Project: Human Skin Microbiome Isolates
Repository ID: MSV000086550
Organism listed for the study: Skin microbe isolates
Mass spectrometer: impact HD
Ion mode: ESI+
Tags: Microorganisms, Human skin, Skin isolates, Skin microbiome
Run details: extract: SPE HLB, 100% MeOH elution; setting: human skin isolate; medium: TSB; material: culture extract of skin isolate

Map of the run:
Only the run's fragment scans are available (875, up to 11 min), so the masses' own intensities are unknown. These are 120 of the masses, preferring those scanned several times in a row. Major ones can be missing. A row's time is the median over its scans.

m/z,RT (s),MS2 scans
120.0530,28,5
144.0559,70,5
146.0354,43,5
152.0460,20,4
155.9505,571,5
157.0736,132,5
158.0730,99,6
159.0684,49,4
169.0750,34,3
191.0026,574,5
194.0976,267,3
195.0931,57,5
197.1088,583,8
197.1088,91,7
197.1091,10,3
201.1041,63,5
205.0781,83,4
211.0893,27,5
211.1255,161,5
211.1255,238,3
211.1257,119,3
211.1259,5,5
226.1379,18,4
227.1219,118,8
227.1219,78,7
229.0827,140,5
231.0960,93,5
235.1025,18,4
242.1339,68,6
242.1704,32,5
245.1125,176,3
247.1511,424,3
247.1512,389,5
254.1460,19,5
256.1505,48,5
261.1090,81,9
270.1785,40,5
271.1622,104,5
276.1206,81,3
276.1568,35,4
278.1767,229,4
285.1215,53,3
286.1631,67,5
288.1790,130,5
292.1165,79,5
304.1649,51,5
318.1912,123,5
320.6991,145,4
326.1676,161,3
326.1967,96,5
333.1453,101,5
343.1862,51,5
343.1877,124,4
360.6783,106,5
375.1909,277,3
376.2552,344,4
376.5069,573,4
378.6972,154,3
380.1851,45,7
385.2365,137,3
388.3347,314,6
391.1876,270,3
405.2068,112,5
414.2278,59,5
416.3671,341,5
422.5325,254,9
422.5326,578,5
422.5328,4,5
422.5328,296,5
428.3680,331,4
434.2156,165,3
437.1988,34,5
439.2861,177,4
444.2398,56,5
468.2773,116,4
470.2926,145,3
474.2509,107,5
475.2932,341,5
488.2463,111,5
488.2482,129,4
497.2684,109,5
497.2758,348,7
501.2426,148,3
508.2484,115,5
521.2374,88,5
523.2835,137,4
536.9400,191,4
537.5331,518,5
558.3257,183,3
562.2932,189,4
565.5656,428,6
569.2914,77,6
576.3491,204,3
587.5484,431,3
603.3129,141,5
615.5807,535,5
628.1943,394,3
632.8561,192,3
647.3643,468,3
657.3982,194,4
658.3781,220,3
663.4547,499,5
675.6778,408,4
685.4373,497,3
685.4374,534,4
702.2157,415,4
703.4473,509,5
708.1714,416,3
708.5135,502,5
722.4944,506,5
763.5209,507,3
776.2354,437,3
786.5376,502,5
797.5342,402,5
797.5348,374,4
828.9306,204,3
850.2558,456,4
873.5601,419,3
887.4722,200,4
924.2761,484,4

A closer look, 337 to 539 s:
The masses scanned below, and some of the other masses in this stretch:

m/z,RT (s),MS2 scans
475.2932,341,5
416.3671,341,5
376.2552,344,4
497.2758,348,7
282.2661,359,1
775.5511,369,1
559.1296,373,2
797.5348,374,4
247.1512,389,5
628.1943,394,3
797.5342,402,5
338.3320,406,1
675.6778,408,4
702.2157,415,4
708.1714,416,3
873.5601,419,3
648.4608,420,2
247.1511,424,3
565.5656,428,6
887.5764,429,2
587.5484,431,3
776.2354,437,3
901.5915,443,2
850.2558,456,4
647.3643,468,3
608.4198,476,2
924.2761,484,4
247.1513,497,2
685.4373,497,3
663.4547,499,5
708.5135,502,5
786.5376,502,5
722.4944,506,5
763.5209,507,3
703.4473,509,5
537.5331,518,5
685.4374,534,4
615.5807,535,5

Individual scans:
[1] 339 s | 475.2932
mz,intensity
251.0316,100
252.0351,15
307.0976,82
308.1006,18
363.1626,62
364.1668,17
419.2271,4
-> Tentative composition C26H35N8O+. Another ion of the same compound would help confirm this. Some main peaks are unassigned, so the spectrum may be mixed.

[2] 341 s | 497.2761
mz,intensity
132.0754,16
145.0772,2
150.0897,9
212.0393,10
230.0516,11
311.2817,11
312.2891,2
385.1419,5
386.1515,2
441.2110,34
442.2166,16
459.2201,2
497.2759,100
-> Tentative composition C26H34N8NaO+. This scan alone may not settle the call. Confidence 0.78.
Peaks:
  497.2759 = C26H34N8NaO+ precursor
  441.2110 = C22H26N8NaO+ (C4H8 lost)
  150.0897 = C7H13NNaO+

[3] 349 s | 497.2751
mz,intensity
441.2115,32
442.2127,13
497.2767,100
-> Tentative composition C27H37N4O5+. This scan alone may not settle the call.

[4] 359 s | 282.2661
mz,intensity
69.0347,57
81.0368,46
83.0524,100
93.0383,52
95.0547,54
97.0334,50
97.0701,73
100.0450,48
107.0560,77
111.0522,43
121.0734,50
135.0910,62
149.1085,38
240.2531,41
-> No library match. No confident formula.

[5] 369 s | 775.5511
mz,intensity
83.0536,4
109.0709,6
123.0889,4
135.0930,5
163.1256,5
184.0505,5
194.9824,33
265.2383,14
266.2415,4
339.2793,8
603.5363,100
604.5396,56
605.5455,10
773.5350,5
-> Tentative composition C42H80O10P+.

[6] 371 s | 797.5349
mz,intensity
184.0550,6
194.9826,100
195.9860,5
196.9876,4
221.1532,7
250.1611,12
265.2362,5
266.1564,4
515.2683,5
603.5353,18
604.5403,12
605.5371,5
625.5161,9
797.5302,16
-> Tentative composition C42H79NaO10P+.
Peaks:
  797.5302 = C42H79NaO10P+ precursor
  603.5353 = C39H71O4+ (C3H8NaO6P lost)
  221.1532 = C14H21O2+
  194.9826 = C6H5NaO4P+

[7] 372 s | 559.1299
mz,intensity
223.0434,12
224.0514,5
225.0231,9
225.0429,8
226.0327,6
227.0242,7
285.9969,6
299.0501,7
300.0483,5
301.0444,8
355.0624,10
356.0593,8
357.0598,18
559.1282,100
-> Tentative composition C26H25ClN6NaO3S+. This scan alone may not settle the call. Confidence 0.69.
Ranked candidates for C26H25ClN6O3S [M+Na]+:
  N#CCCN(C1CCCC1)S(=O)(=O)c1ccc(Nc2ncc3c(n2)-c2ccc(Cl)cc2NC(=O)C3)cc1 8%
  [C-]#[N+]CCN(C1CCCC1)S(=O)(=O)c1ccc(Nc2ncc3c(n2)-c2ccc(Cl)cc2NC(=O)C3)cc1 3%
  something else 89%

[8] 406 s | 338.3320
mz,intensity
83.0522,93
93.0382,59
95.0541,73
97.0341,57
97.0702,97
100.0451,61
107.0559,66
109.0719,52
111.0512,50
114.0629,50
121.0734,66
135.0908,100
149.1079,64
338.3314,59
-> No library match. No confident formula.

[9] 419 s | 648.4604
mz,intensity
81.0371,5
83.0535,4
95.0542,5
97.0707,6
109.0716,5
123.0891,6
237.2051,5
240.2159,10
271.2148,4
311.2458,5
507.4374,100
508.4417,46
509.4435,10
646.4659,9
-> Composition C34H67NO8P+; not identified further.

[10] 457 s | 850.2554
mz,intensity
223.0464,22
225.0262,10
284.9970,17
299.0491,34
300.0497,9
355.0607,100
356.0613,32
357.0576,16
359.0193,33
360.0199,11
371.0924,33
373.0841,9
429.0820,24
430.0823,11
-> Tentative composition C42H44NO18+. Another ion of the same compound would help confirm this. Confidence 0.78.
Peaks:
  430.0823 = C13H20NO15+
  429.0820 = C21H17O10+
  371.0924 = C23H15O5+
  284.9970 = C6H7NO12+•

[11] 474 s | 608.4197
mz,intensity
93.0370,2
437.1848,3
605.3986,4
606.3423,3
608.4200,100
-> Tentative composition C31H64NO6P2+. This scan alone may not settle the call.

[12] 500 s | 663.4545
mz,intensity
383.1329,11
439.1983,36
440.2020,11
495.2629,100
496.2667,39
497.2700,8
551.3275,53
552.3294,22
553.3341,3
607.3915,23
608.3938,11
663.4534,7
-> [M+H]+ of Tris(2,4-di-tert-butylphenyl)phosphate (C42H63O4P); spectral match. CC(C)(C)c1ccc(OP(=O)(Oc2ccc(C(C)(C)C)cc2C(C)(C)C)Oc2ccc(C(C)(C)C)cc2C(C)(C)C)c(C(C)(C)C)c1.
Peaks:
  663.4534 = C42H64O4P+ precursor
  607.3915 = C38H56O4P+ (C4H8 lost)
  551.3275 = C34H48O4P+ (C8H16 lost)

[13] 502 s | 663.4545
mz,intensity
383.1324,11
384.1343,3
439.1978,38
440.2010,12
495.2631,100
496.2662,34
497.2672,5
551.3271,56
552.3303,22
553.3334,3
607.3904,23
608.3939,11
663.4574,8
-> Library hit: Tris(2,4-di-tert-butylphenyl)phosphate; C42H63O4P; [M+H]+; c1(C(C)(C)C)ccc(OP(=O)(Oc2ccc(C(C)(C)C)cc2C(C)(C)C)Oc2ccc(C(C)(C)C)cc2C(C)(C)C)c(C(C)(C)C)c1. A positional isomer or stereoisomer could give the same spectrum.
Peaks:
  663.4574 = C42H64O4P+ precursor
  607.3904 = C38H56O4P+ (C4H8 lost)
  551.3271 = C34H48O4P+ (C8H16 lost)

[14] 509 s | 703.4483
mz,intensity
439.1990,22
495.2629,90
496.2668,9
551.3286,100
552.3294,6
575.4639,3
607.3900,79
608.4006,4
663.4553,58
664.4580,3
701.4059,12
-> Tentative composition C42H65NaO5P+. Confidence 0.87.
Peaks:
  663.4553 = C42H64O4P+ (HNaO lost)
  551.3286 = C34H48O4P+ (C8H17NaO lost)
  495.2629 = C28H41NaO4P+

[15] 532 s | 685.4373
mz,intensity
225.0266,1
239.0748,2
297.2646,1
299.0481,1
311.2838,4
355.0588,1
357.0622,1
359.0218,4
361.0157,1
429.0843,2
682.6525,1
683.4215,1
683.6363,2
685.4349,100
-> Composition C42H63NaO4P+; not identified further. Another ion of the same compound would help confirm this.

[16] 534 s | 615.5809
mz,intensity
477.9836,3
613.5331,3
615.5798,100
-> Reads as inorganic or metal-containing ion. This scan alone may not settle the call. Confidence 0.78.

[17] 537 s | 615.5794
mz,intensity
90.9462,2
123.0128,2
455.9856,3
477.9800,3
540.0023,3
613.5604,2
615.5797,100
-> Reads as inorganic or metal-containing ion. Confidence 0.65.

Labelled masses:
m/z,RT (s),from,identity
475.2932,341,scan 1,tentatively C26H35N8O+ (the spectrum may be mixed)
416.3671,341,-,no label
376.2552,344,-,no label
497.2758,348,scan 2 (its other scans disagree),tentatively C26H34N8NaO+
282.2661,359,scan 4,no label
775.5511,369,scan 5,tentatively C42H80O10P+
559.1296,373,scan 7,tentatively C26H25ClN6NaO3S+
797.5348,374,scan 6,tentatively C42H79NaO10P+
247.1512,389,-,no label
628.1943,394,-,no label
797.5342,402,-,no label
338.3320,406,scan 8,no label
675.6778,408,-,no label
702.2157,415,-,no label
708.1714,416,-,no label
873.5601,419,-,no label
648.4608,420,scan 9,probably C34H67NO8P+
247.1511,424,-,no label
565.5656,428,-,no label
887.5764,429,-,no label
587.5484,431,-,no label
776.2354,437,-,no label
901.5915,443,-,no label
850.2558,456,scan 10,tentatively C42H44NO18+
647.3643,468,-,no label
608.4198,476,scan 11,tentatively C31H64NO6P2+
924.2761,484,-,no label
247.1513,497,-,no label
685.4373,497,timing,"probably [M+Na]+ of the molecule that gives 663.4547 (putatively Tris(2,4-di-tert-butylphenyl)phosphate), usually a lab contaminant"
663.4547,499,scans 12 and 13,"putatively Tris(2,4-di-tert-butylphenyl)phosphate, C42H63O4P [M+H]+, usually a lab contaminant"
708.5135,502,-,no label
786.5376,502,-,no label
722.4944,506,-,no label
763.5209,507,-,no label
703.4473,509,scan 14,tentatively C42H65NaO5P+
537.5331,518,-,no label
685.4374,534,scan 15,probably C42H63NaO4P+
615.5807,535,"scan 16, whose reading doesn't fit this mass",no label

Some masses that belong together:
- At 499 s, 2 masses probably come from one molecule, putatively Tris(2,4-di-tert-butylphenyl)phosphate (C42H63O4P), usually a lab contaminant: 663.4547 [M+H]+ and 685.4373 [M+Na]+.